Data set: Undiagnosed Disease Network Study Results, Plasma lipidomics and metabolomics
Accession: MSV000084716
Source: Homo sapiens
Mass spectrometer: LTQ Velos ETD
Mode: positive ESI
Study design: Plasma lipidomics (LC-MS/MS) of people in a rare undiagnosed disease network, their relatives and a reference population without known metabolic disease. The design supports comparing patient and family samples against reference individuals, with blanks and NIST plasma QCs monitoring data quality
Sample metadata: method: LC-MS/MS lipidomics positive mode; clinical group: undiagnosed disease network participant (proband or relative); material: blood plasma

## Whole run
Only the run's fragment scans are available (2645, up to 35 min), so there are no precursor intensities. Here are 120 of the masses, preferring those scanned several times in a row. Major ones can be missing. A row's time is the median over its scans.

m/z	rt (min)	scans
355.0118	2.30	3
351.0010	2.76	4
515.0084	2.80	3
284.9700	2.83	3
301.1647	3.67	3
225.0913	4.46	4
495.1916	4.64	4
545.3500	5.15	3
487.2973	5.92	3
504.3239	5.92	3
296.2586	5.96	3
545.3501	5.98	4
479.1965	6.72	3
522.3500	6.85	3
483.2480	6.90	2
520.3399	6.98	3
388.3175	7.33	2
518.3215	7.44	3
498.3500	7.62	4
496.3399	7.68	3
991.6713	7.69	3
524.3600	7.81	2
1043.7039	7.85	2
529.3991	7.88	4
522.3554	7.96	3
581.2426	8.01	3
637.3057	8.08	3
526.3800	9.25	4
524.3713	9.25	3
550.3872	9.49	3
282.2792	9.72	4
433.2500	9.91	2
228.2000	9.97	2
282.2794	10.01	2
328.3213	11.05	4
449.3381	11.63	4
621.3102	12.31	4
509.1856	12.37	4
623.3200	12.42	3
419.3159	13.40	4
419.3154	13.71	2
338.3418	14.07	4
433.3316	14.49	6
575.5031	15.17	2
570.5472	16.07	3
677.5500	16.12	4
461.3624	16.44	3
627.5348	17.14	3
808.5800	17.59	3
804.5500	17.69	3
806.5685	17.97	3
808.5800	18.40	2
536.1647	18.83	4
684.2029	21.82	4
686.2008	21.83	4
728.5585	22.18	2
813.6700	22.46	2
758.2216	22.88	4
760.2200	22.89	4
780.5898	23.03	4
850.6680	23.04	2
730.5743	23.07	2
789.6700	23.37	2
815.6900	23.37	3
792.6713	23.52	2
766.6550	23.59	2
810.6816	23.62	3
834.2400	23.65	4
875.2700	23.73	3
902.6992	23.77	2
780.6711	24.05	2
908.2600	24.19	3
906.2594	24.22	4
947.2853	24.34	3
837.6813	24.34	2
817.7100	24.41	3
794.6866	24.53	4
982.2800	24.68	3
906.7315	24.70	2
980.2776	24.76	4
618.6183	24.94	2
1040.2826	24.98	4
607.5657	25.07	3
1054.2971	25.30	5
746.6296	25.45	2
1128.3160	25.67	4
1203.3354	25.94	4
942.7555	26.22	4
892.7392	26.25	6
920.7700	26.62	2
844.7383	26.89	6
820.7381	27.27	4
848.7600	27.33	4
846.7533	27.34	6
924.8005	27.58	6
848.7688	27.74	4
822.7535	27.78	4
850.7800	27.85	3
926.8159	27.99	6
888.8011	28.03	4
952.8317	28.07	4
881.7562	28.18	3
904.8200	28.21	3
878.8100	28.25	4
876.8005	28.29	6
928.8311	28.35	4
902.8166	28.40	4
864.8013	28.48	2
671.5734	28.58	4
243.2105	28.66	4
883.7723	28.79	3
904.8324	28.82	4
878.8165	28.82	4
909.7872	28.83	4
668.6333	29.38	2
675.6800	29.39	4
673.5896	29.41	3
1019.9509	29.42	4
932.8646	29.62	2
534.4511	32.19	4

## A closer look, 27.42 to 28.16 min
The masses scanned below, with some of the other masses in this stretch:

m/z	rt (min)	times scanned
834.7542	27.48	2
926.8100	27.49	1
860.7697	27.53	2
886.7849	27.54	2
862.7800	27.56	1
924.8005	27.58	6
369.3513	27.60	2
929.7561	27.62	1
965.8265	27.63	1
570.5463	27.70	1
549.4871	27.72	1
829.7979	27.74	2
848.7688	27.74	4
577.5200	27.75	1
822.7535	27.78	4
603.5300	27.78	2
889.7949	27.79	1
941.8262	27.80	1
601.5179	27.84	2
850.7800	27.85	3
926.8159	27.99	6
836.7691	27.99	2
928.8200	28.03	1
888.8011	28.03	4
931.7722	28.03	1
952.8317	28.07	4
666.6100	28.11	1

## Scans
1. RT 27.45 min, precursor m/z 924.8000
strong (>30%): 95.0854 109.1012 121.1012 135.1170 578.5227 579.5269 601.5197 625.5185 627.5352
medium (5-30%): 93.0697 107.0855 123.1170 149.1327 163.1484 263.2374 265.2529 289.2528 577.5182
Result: triacylglycerol; TG 56:6; C59H102O6; [M+NH4]+. Sum composition; the individual chains are not resolved.
Peak assignments:
627.5352 C41H71O4+
625.5185 C41H69O4+
601.5197 C39H69O4+
577.5182 C37H69O4+
289.2528 C20H33O+
265.2529 C18H33O+
263.2374 C18H31O+
163.1484 C12H19+
149.1327 C11H17+
135.1170 C10H15+
123.1170 C9H15+
121.1012 C9H13+
109.1012 C8H13+
107.0855 C8H11+
95.0854 C7H11+
93.0697 C7H9+

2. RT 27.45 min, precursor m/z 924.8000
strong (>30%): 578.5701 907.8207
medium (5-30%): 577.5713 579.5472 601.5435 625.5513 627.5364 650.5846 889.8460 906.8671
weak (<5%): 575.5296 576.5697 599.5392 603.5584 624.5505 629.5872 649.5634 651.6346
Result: Tentative composition C59H106NO6+.

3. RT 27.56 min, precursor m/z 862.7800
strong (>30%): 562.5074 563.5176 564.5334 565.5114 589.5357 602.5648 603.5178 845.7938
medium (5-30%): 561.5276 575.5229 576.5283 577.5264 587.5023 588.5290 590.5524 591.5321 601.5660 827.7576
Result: Tentative composition C54H102NO6+. The selected precursor is its M+2 isotope peak.

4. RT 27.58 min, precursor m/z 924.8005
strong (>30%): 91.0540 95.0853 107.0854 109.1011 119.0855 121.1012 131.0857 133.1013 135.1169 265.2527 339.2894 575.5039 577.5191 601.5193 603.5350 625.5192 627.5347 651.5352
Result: Level 3: TG 56:6 | C59H102O6 | [M+NH4]+. Sum composition; the individual chains are not resolved.
Peak assignments:
651.5352 C43H71O4+
627.5347 C41H71O4+
625.5192 C41H69O4+
603.5350 C39H71O4+
601.5193 C39H69O4+
577.5191 C37H69O4+
575.5039 C37H67O4+
339.2894 C21H39O3+
265.2527 C18H33O+
135.1169 C10H15+
133.1013 C10H13+
131.0857 C10H11+
121.1012 C9H13+
119.0855 C9H11+
109.1011 C8H13+
107.0854 C8H11+
95.0853 C7H11+
91.0540 C7H7+

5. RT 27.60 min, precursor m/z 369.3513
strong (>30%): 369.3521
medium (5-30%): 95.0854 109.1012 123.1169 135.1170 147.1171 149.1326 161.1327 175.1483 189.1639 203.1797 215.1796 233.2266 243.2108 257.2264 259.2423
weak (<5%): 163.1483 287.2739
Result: The ion is C27H45+. (p = 1.00).
Peak assignments:
369.3521 C27H45+ precursor
287.2739 C21H35+ (C6H10 lost)
259.2423 C19H31+
257.2264 C19H29+
243.2108 C18H27+
233.2266 C17H29+
215.1796 C16H23+
203.1797 C15H23+
189.1639 C14H21+
175.1483 C13H19+
163.1483 C12H19+
161.1327 C12H17+
149.1326 C11H17+
147.1171 C11H15+
135.1170 C10H15+
123.1169 C9H15+
109.1012 C8H13+
95.0854 C7H11+

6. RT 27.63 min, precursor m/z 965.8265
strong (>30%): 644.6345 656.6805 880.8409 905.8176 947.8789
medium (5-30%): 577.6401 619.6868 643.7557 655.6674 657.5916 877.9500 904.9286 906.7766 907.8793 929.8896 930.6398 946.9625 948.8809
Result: Tentative composition C61H109N2O6+. This ion alone may not settle the call.

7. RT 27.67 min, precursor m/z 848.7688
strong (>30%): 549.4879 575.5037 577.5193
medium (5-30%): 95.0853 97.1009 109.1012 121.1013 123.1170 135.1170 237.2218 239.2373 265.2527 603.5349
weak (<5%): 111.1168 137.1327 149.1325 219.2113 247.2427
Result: Level 3: TG 50:2 | C53H98O6 | [M+NH4]+.
Peak assignments:
603.5349 C39H71O4+
577.5193 C37H69O4+
575.5037 C37H67O4+
549.4879 C35H65O4+
265.2527 C18H33O+
247.2427 C18H31+
239.2373 C16H31O+
237.2218 C16H29O+
219.2113 C16H27+
149.1325 C11H17+
137.1327 C10H17+
135.1170 C10H15+
123.1170 C9H15+
121.1013 C9H13+
111.1168 C8H15+
109.1012 C8H13+
97.1009 C7H13+
95.0853 C7H11+

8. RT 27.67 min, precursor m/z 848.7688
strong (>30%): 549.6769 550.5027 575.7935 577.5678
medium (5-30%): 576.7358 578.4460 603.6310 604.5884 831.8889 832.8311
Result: Tentative composition C53H102NO6+. This scan alone may not settle the call.

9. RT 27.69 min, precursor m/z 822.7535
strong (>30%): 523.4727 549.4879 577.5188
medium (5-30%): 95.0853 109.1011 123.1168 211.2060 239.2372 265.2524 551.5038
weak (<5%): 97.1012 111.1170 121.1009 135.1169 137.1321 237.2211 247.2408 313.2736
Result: Level 3: TG 48:1 | C51H96O6 | [M+NH4]+. Sum composition; the individual chains are not resolved.
Peak assignments:
577.5188 C37H69O4+
551.5038 C35H67O4+
549.4879 C35H65O4+
523.4727 C33H63O4+
265.2524 C18H33O+
239.2372 C16H31O+
237.2211 C16H29O+
211.2060 C14H27O+
123.1168 C9H15+
121.1009 C9H13+
111.1170 C8H15+
109.1011 C8H13+
97.1012 C7H13+
95.0853 C7H11+

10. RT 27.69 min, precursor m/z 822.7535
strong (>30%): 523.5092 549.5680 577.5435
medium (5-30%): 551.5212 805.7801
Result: Tentative composition C51H100NO6+.

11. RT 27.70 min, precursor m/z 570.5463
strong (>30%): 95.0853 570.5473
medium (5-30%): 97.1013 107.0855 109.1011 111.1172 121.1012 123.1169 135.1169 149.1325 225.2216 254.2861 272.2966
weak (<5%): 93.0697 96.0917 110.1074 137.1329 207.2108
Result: Small ions: 149.1325 C11H17+, 137.1329 C10H17+, 135.1169 C10H15+, 123.1169 C9H15+, 121.1012 C9H13+, 111.1172 C8H15+, 109.1011 C8H13+, 107.0855 C8H11+, 97.1013 C7H13+, 95.0853 C7H11+, 93.0697 C7H9+.

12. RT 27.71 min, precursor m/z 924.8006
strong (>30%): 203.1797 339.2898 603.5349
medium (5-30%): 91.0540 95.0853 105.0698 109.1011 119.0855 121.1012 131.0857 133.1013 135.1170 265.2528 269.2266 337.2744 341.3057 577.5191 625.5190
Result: triacylglycerol; TG 56:6; C59H102O6; [M+NH4]+.
Peak assignments:
625.5190 C41H69O4+
603.5349 C39H71O4+
577.5191 C37H69O4+
341.3057 C21H41O3+
339.2898 C21H39O3+
337.2744 C21H37O3+
269.2266 C20H29+
265.2528 C18H33O+
203.1797 C15H23+
135.1170 C10H15+
133.1013 C10H13+
131.0857 C10H11+
121.1012 C9H13+
119.0855 C9H11+
109.1011 C8H13+
105.0698 C8H9+
95.0853 C7H11+
91.0540 C7H7+

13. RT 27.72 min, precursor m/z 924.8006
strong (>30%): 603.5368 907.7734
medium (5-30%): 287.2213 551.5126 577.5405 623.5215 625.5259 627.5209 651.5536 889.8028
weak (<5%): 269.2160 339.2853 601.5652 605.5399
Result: The ion is C59H106NO6+. (p = 0.97). Class: Glycerolipids.
Peak assignments:
907.7734 C59H103O6+ (NH3 lost)
651.5536 C40H75O6+
627.5209 C40H69NO4+•
603.5368 C39H71O4+
287.2213 C16H31O4+

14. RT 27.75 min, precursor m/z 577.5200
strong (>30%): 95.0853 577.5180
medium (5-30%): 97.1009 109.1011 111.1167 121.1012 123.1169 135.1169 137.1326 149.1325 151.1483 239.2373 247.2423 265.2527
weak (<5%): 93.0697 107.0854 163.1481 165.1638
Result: The ion is C37H69O4+. (p = 1.00). Class: Glycerolipids.
Peak assignments:
577.5180 C37H69O4+ precursor
265.2527 C18H33O+
247.2423 C18H31+
239.2373 C16H31O+
165.1638 C12H21+
163.1481 C12H19+
151.1483 C11H19+
149.1325 C11H17+
137.1326 C10H17+
135.1169 C10H15+
123.1169 C9H15+
121.1012 C9H13+
111.1167 C8H15+
109.1011 C8H13+
107.0854 C8H11+
97.1009 C7H13+
95.0853 C7H11+
93.0697 C7H9+

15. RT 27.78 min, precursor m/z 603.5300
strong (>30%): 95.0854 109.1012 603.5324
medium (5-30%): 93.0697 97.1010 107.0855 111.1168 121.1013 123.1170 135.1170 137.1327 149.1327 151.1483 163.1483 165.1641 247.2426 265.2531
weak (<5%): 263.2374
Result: Formula candidates: C34H71N2O6+ 0.68. Under C34H71N2O6+: fragment formulas: 265.2531 C18H33O+, 263.2374 C18H31O+, 247.2426 C18H31+, 165.1641 C12H21+, 163.1483 C12H19+, 151.1483 C11H19+, 149.1327 C11H17+, 137.1327 C10H17+, 135.1170 C10H15+, 123.1170 C9H15+, 121.1013 C9H13+, 111.1168 C8H15+, 109.1012 C8H13+, 107.0855 C8H11+, 97.1010 C7H13+, 95.0854 C7H11+, 93.0697 C7H9+.

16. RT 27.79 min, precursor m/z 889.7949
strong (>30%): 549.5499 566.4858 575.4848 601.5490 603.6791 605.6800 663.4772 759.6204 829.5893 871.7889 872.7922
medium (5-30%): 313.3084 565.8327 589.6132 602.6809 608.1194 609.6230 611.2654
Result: Tentative composition C55H105N2O6+. This ion alone may not settle the call.

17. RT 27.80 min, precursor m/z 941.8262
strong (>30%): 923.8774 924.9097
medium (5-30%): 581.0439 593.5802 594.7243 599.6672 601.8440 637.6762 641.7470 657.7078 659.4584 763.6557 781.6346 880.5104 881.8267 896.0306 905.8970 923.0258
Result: Tentative composition C59H109N2O6+. This ion alone may not settle the call.

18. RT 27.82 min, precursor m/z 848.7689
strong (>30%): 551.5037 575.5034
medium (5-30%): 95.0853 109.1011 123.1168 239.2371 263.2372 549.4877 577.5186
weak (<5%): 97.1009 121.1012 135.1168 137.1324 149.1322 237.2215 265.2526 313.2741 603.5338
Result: triacylglycerol; TG 50:2; C53H98O6; [M+NH4]+. Sum composition; the individual chains are not resolved.
Peak assignments:
603.5338 C39H71O4+
577.5186 C37H69O4+
575.5034 C37H67O4+
551.5037 C35H67O4+
549.4877 C35H65O4+
313.2741 C19H37O3+
265.2526 C18H33O+
263.2372 C18H31O+
239.2371 C16H31O+
137.1324 C10H17+
135.1168 C10H15+
123.1168 C9H15+
121.1012 C9H13+
109.1011 C8H13+
97.1009 C7H13+
95.0853 C7H11+

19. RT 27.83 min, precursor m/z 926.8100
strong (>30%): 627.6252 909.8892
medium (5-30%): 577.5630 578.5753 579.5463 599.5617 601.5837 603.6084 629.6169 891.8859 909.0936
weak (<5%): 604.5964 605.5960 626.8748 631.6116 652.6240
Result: The ion is C59H106NO6+. The selected precursor is its M+2 isotope peak.

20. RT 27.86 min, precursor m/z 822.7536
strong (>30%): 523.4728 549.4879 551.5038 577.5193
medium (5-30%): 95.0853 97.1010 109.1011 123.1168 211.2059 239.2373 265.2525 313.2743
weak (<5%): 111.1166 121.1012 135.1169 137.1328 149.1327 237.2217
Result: triacylglycerol; TG 48:1; C51H96O6; [M+NH4]+. Only the total of carbons and double bonds is known.
Peak assignments:
577.5193 C37H69O4+
551.5038 C35H67O4+
549.4879 C35H65O4+
523.4728 C33H63O4+
313.2743 C19H37O3+
265.2525 C18H33O+
239.2373 C16H31O+
237.2217 C16H29O+
211.2059 C14H27O+
135.1169 C10H15+
123.1168 C9H15+
121.1012 C9H13+
109.1011 C8H13+
97.1010 C7H13+
95.0853 C7H11+

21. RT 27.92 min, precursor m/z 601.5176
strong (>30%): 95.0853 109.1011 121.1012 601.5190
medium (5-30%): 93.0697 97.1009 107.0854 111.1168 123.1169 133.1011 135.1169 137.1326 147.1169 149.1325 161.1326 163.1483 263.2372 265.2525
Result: Likely formula C39H70O5 ([M+H-H2O]+, ion C39H69O4+). (p = 0.85).
Peak assignments:
601.5190 C39H69O4+ precursor
265.2525 C18H33O+
263.2372 C18H31O+
163.1483 C12H19+
161.1326 C12H17+
149.1325 C11H17+
147.1169 C11H15+
137.1326 C10H17+
135.1169 C10H15+
133.1011 C10H13+
123.1169 C9H15+
121.1012 C9H13+
111.1168 C8H15+
109.1011 C8H13+
107.0854 C8H11+
97.1009 C7H13+
95.0853 C7H11+
93.0697 C7H9+

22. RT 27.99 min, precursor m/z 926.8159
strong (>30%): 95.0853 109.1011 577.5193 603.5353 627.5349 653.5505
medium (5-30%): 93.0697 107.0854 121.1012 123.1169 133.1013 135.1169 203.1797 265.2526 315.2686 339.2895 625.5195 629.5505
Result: Lipid: TG 56:5 (C59H104O6, [M+NH4]+). Only the total of carbons and double bonds is known.
Peak assignments:
653.5505 C43H73O4+
629.5505 C41H73O4+
627.5349 C41H71O4+
625.5195 C41H69O4+
603.5353 C39H71O4+
577.5193 C37H69O4+
339.2895 C21H39O3+
315.2686 C22H35O+
265.2526 C18H33O+
203.1797 C15H23+
135.1169 C10H15+
133.1013 C10H13+
123.1169 C9H15+
121.1012 C9H13+
109.1011 C8H13+
107.0854 C8H11+
95.0853 C7H11+
93.0697 C7H9+

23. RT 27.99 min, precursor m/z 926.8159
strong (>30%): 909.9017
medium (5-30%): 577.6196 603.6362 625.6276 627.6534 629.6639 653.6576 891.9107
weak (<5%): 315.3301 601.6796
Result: Tentative composition C59H108NO6+. This scan alone may not settle the call. Much of the strong signal is not assigned to this ion.

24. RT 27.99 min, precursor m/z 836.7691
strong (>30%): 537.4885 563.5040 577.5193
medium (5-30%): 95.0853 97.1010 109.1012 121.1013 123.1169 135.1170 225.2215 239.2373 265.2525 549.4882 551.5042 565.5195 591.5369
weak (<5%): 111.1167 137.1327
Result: [M+NH4]+ of TG 49:1, C52H98O6 (rule-based lipid annotation).
Peak assignments:
591.5369 C38H71O4+
577.5193 C37H69O4+
565.5195 C36H69O4+
563.5040 C36H67O4+
551.5042 C35H67O4+
549.4882 C35H65O4+
537.4885 C34H65O4+
265.2525 C18H33O+
239.2373 C16H31O+
225.2215 C15H29O+
137.1327 C10H17+
135.1170 C10H15+
123.1169 C9H15+
121.1013 C9H13+
111.1167 C8H15+
109.1012 C8H13+
97.1010 C7H13+
95.0853 C7H11+

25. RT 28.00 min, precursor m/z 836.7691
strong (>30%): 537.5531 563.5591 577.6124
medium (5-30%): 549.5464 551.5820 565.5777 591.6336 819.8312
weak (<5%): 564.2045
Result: Tentative composition C52H102NO6+. This scan alone may not settle the call.

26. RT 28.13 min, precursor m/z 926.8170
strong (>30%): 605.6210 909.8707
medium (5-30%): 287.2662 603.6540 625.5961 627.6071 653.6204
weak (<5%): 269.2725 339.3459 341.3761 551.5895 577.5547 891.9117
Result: Likely formula C59H104O6 ([M+NH4]+, ion C59H108NO6+). (p = 0.78).
Peak assignments:
627.6071 C43H79O2+
605.6210 C41H81O2+

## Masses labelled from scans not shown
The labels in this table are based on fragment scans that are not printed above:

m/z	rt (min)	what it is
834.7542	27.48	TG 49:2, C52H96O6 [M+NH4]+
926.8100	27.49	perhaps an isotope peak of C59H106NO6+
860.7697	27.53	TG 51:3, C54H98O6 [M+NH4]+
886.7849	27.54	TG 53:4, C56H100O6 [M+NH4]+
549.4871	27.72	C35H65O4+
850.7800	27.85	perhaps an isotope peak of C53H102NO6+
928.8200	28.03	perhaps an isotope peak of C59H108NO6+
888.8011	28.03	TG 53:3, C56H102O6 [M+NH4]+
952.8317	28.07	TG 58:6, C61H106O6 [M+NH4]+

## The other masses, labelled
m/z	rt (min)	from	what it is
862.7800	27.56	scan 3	perhaps an isotope peak of C54H102NO6+
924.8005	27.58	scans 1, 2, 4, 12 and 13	TG 56:6, C59H102O6 [M+NH4]+
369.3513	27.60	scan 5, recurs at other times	C27H45+ (perhaps background, or a peak's tail)
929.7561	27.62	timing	probably [M+Na]+ of the molecule that gives 924.8005 (TG 56:6)
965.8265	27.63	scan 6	tentatively C61H109N2O6+
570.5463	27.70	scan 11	not assigned
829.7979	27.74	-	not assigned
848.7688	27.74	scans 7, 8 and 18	TG 50:2, C53H98O6 [M+NH4]+
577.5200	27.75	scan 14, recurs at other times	C37H69O4+ (perhaps background, or a peak's tail)
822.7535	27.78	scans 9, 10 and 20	TG 48:1, C51H96O6 [M+NH4]+
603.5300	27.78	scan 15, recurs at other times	not assigned (perhaps background, or a peak's tail)
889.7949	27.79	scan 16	tentatively C55H105N2O6+
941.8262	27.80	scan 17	tentatively C59H109N2O6+
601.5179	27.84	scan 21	probably C39H70O5 [M+H-H2O]+
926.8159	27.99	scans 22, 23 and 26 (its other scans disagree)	TG 56:5, C59H104O6 [M+NH4]+
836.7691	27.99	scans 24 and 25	TG 49:1, C52H98O6 [M+NH4]+
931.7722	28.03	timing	probably [M+Na]+ of the molecule that gives 926.8159 (TG 56:5)
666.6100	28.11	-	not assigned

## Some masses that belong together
- At 27.58 min, 2 masses probably come from one molecule, TG 56:6 (C59H102O6): 924.8005 [M+NH4]+ and 929.7561 [M+Na]+.
- At 27.99 min, 2 masses probably come from one molecule, TG 56:5 (C59H104O6): 926.8159 [M+NH4]+ and 931.7722 [M+Na]+.